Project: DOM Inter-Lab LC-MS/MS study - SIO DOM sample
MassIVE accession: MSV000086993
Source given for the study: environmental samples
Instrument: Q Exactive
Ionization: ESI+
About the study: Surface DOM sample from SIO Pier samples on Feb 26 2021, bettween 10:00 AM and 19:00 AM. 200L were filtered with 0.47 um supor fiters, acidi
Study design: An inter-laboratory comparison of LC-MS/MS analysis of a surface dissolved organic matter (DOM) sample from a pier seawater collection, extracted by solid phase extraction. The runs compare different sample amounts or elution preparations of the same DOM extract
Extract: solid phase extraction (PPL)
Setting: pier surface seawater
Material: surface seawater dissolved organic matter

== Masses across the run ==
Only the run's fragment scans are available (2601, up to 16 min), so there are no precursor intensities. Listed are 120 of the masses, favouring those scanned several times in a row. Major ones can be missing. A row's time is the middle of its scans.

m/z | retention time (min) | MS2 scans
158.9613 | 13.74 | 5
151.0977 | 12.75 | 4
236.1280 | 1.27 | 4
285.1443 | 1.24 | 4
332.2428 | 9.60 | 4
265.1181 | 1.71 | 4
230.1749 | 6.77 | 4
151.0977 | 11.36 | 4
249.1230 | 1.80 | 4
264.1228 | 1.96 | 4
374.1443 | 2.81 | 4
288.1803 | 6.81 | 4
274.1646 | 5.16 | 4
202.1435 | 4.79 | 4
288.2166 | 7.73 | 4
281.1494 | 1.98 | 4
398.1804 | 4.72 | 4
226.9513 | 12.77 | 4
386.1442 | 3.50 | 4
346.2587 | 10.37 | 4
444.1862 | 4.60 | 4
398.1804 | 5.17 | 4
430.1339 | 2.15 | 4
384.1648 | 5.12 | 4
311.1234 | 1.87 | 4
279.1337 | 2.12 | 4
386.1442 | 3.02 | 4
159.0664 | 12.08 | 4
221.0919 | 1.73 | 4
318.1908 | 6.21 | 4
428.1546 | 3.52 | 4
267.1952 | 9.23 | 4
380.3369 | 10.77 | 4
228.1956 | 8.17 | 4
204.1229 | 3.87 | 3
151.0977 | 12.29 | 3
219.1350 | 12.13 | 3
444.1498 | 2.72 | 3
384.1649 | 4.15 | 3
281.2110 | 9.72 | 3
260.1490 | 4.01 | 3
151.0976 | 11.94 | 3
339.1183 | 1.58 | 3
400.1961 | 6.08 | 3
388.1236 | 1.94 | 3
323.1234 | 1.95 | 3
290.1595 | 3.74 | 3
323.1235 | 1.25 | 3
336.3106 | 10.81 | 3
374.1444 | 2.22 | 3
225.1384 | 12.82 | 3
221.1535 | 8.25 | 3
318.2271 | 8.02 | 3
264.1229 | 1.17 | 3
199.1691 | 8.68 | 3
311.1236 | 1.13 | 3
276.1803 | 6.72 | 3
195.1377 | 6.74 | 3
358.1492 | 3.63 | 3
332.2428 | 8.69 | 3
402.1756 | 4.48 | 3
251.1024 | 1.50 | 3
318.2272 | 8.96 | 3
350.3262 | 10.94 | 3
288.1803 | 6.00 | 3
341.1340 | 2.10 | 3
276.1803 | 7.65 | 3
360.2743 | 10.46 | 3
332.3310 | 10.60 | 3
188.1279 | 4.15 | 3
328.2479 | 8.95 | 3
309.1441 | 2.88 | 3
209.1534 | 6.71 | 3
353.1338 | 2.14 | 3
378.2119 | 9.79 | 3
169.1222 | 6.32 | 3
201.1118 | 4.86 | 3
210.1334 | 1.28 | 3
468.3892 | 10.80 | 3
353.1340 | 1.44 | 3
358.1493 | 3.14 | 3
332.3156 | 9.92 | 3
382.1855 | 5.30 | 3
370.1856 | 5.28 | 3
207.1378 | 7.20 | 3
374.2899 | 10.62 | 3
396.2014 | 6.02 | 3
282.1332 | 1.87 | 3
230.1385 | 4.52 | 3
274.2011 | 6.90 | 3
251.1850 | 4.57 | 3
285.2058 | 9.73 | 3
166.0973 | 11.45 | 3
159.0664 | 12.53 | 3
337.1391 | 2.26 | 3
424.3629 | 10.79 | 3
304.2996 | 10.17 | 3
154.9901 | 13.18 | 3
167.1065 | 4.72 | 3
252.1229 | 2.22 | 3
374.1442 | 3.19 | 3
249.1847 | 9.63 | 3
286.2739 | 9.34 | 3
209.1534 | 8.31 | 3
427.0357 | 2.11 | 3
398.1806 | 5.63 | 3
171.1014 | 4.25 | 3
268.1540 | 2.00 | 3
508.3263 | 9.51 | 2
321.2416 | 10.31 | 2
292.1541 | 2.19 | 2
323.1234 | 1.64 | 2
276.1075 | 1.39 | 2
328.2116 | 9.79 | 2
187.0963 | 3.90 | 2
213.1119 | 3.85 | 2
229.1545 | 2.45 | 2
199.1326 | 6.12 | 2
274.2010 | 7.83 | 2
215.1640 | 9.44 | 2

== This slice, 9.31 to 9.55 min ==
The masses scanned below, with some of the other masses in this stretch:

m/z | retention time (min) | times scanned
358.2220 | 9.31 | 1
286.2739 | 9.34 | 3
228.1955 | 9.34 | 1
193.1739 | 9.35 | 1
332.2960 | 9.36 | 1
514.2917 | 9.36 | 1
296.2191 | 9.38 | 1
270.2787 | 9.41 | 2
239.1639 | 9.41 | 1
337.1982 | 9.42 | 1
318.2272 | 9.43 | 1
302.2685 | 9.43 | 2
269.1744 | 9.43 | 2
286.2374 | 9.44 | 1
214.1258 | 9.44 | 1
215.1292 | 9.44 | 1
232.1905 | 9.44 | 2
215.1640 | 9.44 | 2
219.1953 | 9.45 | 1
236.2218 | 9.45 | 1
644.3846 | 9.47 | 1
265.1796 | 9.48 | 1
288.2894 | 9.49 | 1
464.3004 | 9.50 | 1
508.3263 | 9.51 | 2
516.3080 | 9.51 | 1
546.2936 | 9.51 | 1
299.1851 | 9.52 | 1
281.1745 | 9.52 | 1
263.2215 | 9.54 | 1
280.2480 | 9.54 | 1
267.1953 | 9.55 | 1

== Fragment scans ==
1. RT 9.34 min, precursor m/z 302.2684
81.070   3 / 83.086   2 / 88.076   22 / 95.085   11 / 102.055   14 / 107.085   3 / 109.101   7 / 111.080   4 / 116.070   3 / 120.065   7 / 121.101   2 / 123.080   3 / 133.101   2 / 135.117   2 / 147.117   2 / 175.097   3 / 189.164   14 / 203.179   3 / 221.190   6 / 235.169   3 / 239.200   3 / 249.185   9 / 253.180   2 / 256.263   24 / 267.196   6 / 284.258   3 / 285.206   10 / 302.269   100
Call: Likely CCCCCCCCCCCCCNC(C(=O)O)C(C)O or a close isomer (C17H35NO3, [M+H]+). Likely class: Carboxylic acids and derivatives.
Fragment ions:
- 81.070 C6H9+
- 83.086 C6H11+
- 88.076 C4H10NO+
- 95.085 C7H11+
- 102.055 C4H8NO2+
- 107.085 C8H11+
- 109.101 C8H13+
- 111.080 C7H11O+
- 116.070 C5H10NO2+
- 120.065 C4H10NO3+
- 133.101 C10H13+
- 135.117 C10H15+
- 147.117 C11H15+
- 189.164 C14H21+
- 203.179 C15H23+
- 221.190 C15H25O+
- 239.200 C15H27O2+
- 256.263 C16H34NO+ (loss of CH2O2)
- 284.258 C17H34NO2+ (loss of H2O)
- 302.269 C17H36NO3+ (precursor)
Possible structures for C17H35NO3 [M+H]+ (probability):
- CCCCCCCCCCCCCNC(C(=O)O)C(C)O, p=0.40
- something else, p=0.60

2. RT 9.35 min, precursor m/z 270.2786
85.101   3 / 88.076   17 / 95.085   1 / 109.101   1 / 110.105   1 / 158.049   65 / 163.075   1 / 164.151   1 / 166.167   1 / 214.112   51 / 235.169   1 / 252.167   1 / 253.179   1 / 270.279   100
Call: Ion formula probably C17H36NO+. A better scan would help confirm this.

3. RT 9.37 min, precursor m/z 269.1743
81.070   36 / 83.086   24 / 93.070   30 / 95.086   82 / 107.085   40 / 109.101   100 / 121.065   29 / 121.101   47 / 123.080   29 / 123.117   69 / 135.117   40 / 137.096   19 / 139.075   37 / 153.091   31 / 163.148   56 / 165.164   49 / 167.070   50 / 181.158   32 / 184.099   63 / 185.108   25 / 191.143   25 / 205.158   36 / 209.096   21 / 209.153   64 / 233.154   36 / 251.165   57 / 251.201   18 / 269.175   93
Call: The ion is C15H25O4+.
Fragment ions:
- 81.070 C6H9+
- 83.086 C6H11+
- 93.070 C7H9+
- 95.086 C7H11+
- 107.085 C8H11+
- 109.101 C8H13+
- 121.065 C8H9O+
- 123.117 C9H15+
- 135.117 C10H15+
- 137.096 C9H13O+
- 139.075 C8H11O2+
- 153.091 C9H13O2+
- 163.148 C12H19+
- 165.164 C12H21+
- 167.070 C9H11O3+
- 181.158 C12H21O+ (loss of C3H4O3)
- 191.143 C13H19O+ (loss of C2H6O3)
- 205.158 C14H21O+ (loss of CH2O2 + H2O)
- 209.153 C13H21O2+ (loss of C2H4O2)
- 233.154 C15H21O2+ (loss of 2 H2O)
- 251.165 C15H23O3+ (loss of H2O)
- 269.175 C15H25O4+ (precursor)

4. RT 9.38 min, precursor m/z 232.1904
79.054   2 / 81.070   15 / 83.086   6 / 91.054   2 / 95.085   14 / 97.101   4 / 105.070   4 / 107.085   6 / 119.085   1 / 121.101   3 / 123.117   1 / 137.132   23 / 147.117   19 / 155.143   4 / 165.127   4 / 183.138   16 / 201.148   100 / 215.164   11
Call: The ion is C12H26NO3+. Likely class: Fatty Acyls.
Fragment ions:
- 81.070 C6H9+
- 83.086 C6H11+
- 95.085 C7H11+
- 105.070 C8H9+
- 107.085 C8H11+
- 137.132 C10H17+
- 147.117 C11H15+
- 165.127 C11H17O+
- 183.138 C11H19O2+
- 201.148 C11H21O3+ (loss of CH5N)
- 215.164 C12H23O3+ (loss of NH3)

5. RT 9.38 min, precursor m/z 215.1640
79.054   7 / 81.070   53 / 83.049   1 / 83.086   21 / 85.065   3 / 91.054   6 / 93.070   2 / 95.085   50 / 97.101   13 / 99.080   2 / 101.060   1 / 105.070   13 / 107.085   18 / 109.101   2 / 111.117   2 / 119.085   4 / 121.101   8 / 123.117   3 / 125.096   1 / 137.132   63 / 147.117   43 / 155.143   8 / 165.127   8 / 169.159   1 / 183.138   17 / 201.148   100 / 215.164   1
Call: The ion is C12H23O3+.
Fragment ions:
- 79.054 C6H7+
- 81.070 C6H9+
- 83.086 C6H11+
- 91.054 C7H7+
- 95.085 C7H11+
- 97.101 C7H13+
- 105.070 C8H9+
- 107.085 C8H11+
- 119.085 C9H11+
- 137.132 C10H17+ (loss of C2H6O3)
- 147.117 C11H15+
- 155.143 C10H19O+ (loss of C2H4O2)
- 165.127 C11H17O+
- 183.138 C11H19O2+ (loss of CH4O)
- 201.148 C11H21O3+ (loss of CH2)
- 215.164 C12H23O3+ (precursor)

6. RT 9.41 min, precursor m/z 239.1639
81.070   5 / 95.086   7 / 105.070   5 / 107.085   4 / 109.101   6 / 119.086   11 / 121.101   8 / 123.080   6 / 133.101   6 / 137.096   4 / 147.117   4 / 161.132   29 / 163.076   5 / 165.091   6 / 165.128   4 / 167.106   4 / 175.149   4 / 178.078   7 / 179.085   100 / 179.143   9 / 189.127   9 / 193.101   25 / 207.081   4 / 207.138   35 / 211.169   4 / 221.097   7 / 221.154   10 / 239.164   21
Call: The ion is C14H23O3+. Some main peaks are unassigned, so the spectrum may be mixed.

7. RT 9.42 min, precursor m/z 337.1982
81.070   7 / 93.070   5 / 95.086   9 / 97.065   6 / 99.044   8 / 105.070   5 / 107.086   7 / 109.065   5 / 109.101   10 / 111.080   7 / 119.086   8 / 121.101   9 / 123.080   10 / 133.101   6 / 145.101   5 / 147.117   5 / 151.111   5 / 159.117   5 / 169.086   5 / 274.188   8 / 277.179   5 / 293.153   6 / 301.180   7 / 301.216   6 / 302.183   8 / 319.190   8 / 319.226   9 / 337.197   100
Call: Likely formula C17H30O5 ([M+Na]+, ion C17H30NaO5+). This ion alone may not settle the call.
Fragment ions:
- 81.070 C6H9+
- 93.070 C7H9+
- 95.086 C7H11+
- 97.065 C6H9O+
- 99.044 C5H7O2+
- 105.070 C8H9+
- 107.086 C8H11+
- 109.065 C7H9O+
- 109.101 C8H13+
- 111.080 C7H11O+
- 119.086 C9H11+
- 133.101 C10H13+
- 145.101 C11H13+
- 147.117 C11H15+
- 151.111 C10H15O+
- 159.117 C12H15+
- 169.086 C9H13O3+
- 337.197 C17H30NaO5+ (precursor)

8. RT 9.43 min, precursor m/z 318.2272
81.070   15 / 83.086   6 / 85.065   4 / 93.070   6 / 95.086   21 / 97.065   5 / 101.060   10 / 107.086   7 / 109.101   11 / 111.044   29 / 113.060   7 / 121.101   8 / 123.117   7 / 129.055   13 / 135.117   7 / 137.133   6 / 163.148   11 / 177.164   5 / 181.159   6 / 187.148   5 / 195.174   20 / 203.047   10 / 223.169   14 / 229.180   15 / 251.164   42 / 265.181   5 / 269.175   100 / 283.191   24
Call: Likely formula C16H28O5 ([M+NH4]+, ion C16H32NO5+).
Fragment ions:
- 81.070 C6H9+
- 83.086 C6H11+
- 85.065 C5H9O+
- 93.070 C7H9+
- 95.086 C7H11+
- 97.065 C6H9O+
- 101.060 C5H9O2+
- 107.086 C8H11+
- 109.101 C8H13+
- 111.044 C6H7O2+
- 113.060 C6H9O2+
- 123.117 C9H15+
- 129.055 C6H9O3+
- 135.117 C10H15+
- 137.133 C10H17+
- 163.148 C12H19+
- 177.164 C13H21+
- 181.159 C12H21O+
- 187.148 C14H19+
- 195.174 C13H23O+
- 223.169 C14H23O2+
- 229.180 C13H25O3+ (loss of C3H7NO2)
- 251.164 C15H23O3+
- 269.175 C15H25O4+

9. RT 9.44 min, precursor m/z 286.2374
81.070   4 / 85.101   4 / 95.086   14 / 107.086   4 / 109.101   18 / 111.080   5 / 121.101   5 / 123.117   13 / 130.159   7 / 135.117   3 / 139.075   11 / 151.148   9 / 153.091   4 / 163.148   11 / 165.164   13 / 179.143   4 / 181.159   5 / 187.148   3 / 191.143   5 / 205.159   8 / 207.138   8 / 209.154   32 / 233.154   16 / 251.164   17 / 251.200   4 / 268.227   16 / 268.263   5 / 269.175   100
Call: Ion formula probably C16H32NO3+. Some main peaks are unassigned, so the spectrum may be mixed.

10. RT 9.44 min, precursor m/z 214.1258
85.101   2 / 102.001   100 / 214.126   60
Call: Best structure, with high confidence: Octhilinone, CCCCCCCCn1sccc1=O (C11H19NOS, [M+H]+).
Fragment ions:
- 102.001 C3H4NOS+
- 214.126 C11H20NOS+ (precursor)
Possible structures for C11H19NOS [M+H]+ (probability):
- Octhilinone, CCCCCCCCn1sccc1=O, p=0.93
- something else, p=0.07

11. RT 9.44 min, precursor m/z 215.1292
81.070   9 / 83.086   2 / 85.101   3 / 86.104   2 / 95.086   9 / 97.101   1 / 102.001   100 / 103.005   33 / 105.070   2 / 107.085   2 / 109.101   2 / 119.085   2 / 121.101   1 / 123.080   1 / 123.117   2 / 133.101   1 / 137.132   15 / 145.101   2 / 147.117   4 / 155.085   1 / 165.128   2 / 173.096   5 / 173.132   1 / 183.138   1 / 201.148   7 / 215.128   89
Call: [M+H]+ of C11H19NOS, probably Octhilinone, CCCCCCCCn1sccc1=O. What was isolated is the M+1 isotope of that ion.

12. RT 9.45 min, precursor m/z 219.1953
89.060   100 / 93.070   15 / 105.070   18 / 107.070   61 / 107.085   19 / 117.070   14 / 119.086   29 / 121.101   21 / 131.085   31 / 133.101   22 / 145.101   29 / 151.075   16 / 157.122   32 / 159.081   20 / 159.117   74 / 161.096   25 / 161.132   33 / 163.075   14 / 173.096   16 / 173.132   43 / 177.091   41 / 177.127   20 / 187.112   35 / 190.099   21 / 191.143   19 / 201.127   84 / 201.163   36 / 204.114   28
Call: Likely formula C12H26O3 ([M+H]+, ion C12H27O3+).

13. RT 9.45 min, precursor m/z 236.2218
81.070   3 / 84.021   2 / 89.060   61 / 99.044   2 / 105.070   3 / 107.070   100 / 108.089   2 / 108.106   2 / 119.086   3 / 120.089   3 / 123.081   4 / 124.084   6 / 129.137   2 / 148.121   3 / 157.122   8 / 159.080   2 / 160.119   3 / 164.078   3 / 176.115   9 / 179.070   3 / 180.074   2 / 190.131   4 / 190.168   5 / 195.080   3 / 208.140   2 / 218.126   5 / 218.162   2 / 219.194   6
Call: Elutes with scan 12, and together they fit one molecule, C12H26O3, as [M+H]+ there and [M+NH4]+ here. The ion is then C12H30NO3+.
Fragment ions:
- 107.070 C4H11O3+

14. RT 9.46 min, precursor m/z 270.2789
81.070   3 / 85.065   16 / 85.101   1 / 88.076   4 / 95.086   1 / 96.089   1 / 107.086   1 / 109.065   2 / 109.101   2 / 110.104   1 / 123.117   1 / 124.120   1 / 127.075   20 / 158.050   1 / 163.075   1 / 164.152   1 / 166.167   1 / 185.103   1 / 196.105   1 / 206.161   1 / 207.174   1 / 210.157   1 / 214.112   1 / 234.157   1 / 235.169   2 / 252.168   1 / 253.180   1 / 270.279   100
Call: Likely formula C17H35NO ([M+H]+, ion C17H36NO+).
Fragment ions:
- 81.070 C6H9+
- 85.065 C5H9O+
- 85.101 C6H13+
- 88.076 C4H10NO+
- 95.086 C7H11+
- 109.101 C8H13+
- 123.117 C9H15+
- 270.279 C17H36NO+ (precursor)

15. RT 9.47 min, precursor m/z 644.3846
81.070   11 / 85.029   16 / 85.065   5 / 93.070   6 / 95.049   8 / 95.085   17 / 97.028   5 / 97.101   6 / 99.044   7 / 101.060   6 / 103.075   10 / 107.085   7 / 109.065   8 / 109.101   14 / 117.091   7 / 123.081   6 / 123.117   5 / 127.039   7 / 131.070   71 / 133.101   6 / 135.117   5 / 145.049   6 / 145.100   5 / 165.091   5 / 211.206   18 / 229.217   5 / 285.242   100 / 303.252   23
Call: Tentative formulas, best first: C29H58NO14+ 0.74. The first would be C29H54O14 as [M+NH4]+. If C29H58NO14+: assigned ions: 303.252 C17H35O4+, 285.242 C17H33O3+, 229.217 C14H29O2+, 211.206 C14H27O+, 165.091 C10H13O2+, 145.100 C11H13+, 145.049 C6H9O4+, 135.117 C10H15+, 133.101 C10H13+, 131.070 C6H11O3+, 127.039 C6H7O3+, 123.117 C9H15+, 117.091 C6H13O2+, 109.101 C8H13+, 109.065 C7H9O+, 107.085 C8H11+, 103.075 C5H11O2+, 101.060 C5H9O2+, 99.044 C5H7O2+, 97.101 C7H13+, 97.028 C5H5O2+, 95.085 C7H11+, 95.049 C6H7O+, 93.070 C7H9+, 85.065 C5H9O+, 85.029 C4H5O2+, 81.070 C6H9+.

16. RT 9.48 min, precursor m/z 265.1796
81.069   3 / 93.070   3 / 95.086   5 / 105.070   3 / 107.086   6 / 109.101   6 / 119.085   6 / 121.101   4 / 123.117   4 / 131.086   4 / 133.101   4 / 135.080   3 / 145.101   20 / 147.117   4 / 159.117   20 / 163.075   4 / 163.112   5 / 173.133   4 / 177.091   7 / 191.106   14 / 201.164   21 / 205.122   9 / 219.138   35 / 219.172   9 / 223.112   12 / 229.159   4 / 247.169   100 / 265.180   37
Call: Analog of parthenolide (C=C1C(=O)OC2C1CCC(C)=CCCC1(C)OC21); mass difference +16.0313, +CH4. Formula C16H24O3, [M+H]+. The scaffold is a hypothesis.
Fragment ions:
- 81.069 C6H9+
- 93.070 C7H9+
- 95.086 C7H11+
- 105.070 C8H9+
- 107.086 C8H11+
- 109.101 C8H13+
- 119.085 C9H11+
- 123.117 C9H15+
- 131.086 C10H11+
- 133.101 C10H13+
- 145.101 C11H13+
- 147.117 C11H15+
- 159.117 C12H15+
- 163.112 C11H15O+
- 173.133 C13H17+ (loss of C3H8O3)
- 191.106 C12H15O2+ (loss of C4H10O)
- 201.164 C15H21+ (loss of CH2O2 + H2O)
- 205.122 C13H17O2+ (loss of C3H8O)
- 219.138 C14H19O2+ (loss of C2H6O)
- 229.159 C16H21O+ (loss of 2 H2O)
- 247.169 C16H23O2+ (loss of H2O)
- 265.180 C16H25O3+ (precursor)

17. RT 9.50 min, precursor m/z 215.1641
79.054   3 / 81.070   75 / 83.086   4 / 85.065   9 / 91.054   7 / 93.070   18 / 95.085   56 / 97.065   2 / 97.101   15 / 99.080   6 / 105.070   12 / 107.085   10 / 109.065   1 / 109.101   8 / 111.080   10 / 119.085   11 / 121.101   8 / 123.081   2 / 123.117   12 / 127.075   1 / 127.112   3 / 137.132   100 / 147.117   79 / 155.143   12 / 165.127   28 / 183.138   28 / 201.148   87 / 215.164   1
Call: Likely formula C12H22O3 ([M+H]+, ion C12H23O3+).
Fragment ions:
- 81.070 C6H9+
- 83.086 C6H11+
- 85.065 C5H9O+
- 91.054 C7H7+
- 93.070 C7H9+
- 95.085 C7H11+
- 97.101 C7H13+
- 99.080 C6H11O+
- 105.070 C8H9+
- 107.085 C8H11+
- 109.101 C8H13+
- 111.080 C7H11O+
- 119.085 C9H11+
- 123.117 C9H15+ (loss of C3H8O3)
- 137.132 C10H17+ (loss of C2H6O3)
- 147.117 C11H15+
- 155.143 C10H19O+ (loss of C2H4O2)
- 165.127 C11H17O+
- 183.138 C11H19O2+ (loss of CH4O)
- 201.148 C11H21O3+ (loss of CH2)
- 215.164 C12H23O3+ (precursor)

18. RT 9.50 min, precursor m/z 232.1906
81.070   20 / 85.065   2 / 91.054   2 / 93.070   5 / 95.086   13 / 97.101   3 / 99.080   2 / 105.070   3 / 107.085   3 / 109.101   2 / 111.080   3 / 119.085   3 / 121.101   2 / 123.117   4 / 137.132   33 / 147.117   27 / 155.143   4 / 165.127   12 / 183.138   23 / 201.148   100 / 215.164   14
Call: Comes out with scan 17, and together they fit one molecule, C12H22O3, as [M+H]+ there and [M+NH4]+ here. The ion is then C12H26NO3+.
Fragment ions:
- 81.070 C6H9+
- 93.070 C7H9+
- 95.086 C7H11+
- 137.132 C10H17+
- 147.117 C11H15+
- 155.143 C10H19O+ (loss of C2H7NO2)
- 165.127 C11H17O+
- 183.138 C11H19O2+
- 201.148 C11H21O3+ (loss of CH5N)
- 215.164 C12H23O3+ (loss of NH3)

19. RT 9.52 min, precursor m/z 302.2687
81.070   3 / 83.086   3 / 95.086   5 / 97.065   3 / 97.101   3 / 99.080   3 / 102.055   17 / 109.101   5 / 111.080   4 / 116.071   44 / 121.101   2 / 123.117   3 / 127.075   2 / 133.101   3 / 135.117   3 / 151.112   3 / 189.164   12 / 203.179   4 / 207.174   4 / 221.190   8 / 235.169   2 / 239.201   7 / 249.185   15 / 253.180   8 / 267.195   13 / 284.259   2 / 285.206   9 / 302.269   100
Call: Likely CCCCCCCCCCCCCNC(C(=O)O)C(C)O or a close isomer (C17H35NO3, [M+H]+). A better scan would help confirm this.
Fragment ions:
- 81.070 C6H9+
- 83.086 C6H11+
- 95.086 C7H11+
- 97.065 C6H9O+
- 97.101 C7H13+
- 99.080 C6H11O+
- 102.055 C4H8NO2+
- 109.101 C8H13+
- 111.080 C7H11O+
- 116.071 C5H10NO2+
- 123.117 C9H15+
- 127.075 C7H11O2+
- 133.101 C10H13+
- 135.117 C10H15+
- 151.112 C10H15O+
- 189.164 C14H21+
- 203.179 C15H23+
- 207.174 C14H23O+
- 221.190 C15H25O+
- 239.201 C15H27O2+
- 284.259 C17H34NO2+ (loss of H2O)
- 302.269 C17H36NO3+ (precursor)
Possible structures for C17H35NO3 [M+H]+ (probability):
- CCCCCCCCCCCCCNC(C(=O)O)C(C)O, p=0.33
- something else, p=0.67

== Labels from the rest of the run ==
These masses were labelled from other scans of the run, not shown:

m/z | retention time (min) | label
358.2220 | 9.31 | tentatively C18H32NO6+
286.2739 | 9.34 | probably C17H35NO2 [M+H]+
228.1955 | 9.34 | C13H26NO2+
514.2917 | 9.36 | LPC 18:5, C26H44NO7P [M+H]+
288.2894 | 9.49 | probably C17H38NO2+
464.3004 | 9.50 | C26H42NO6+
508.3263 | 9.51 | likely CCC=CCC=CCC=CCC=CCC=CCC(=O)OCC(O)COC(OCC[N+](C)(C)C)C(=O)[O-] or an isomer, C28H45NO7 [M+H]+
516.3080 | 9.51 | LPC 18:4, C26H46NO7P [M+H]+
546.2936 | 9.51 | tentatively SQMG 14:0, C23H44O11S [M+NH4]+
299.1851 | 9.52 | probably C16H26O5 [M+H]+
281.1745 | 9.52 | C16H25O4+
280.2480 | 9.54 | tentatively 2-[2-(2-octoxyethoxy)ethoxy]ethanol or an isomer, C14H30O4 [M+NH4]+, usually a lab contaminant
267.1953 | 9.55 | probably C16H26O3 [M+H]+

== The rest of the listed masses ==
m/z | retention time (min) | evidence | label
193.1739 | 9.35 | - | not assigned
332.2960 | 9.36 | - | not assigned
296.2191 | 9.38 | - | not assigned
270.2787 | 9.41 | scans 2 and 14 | probably C17H35NO [M+H]+
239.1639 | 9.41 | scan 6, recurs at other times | probably C14H23O3+ (the spectrum may be mixed) (perhaps background, or a peak's tail)
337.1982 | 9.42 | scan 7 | probably C17H30O5 [M+Na]+
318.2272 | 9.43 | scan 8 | probably C16H28O5 [M+NH4]+, in a PEG-type series, so probably a contaminant
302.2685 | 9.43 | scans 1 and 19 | likely CCCCCCCCCCCCCNC(C(=O)O)C(C)O or an isomer, C17H35NO3 [M+H]+
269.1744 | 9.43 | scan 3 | C15H25O4+
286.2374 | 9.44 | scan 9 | tentatively C16H32NO3+ (the spectrum may be mixed)
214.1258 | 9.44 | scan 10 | Octhilinone, C11H19NOS [M+H]+, usually a lab contaminant
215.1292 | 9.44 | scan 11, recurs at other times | perhaps an isotope peak of C11H20NOS+ (perhaps background, or a peak's tail)
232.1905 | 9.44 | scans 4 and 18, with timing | probably [M+NH4]+ of the molecule that gives 215.1640 (C12H22O3)
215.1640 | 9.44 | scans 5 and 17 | probably C12H22O3 [M+H]+
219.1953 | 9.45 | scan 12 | probably C12H26O3 [M+H]+
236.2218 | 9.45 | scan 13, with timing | probably [M+NH4]+ of the molecule that gives 219.1953 (C12H26O3)
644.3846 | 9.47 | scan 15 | not assigned
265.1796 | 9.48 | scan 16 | probably C16H24O3 [M+H]+
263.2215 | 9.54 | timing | probably [M+H]+ of the molecule that gives 280.2480 (tentatively 2-[2-(2-octoxyethoxy)ethoxy]ethanol or an isomer), usually a lab contaminant

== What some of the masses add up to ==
- At 9.44 min, 2 masses probably come from one molecule, C12H22O3: 215.1640 [M+H]+ and 232.1905 [M+NH4]+.
- At 9.45 min, 2 masses probably come from one molecule, C12H26O3: 219.1953 [M+H]+ and 236.2218 [M+NH4]+.
- At 9.54 min, 2 masses probably come from one molecule, tentatively 2-[2-(2-octoxyethoxy)ethoxy]ethanol or an isomer (C14H30O4), usually a lab contaminant: 280.2480 [M+NH4]+ and 263.2215 [M+H]+.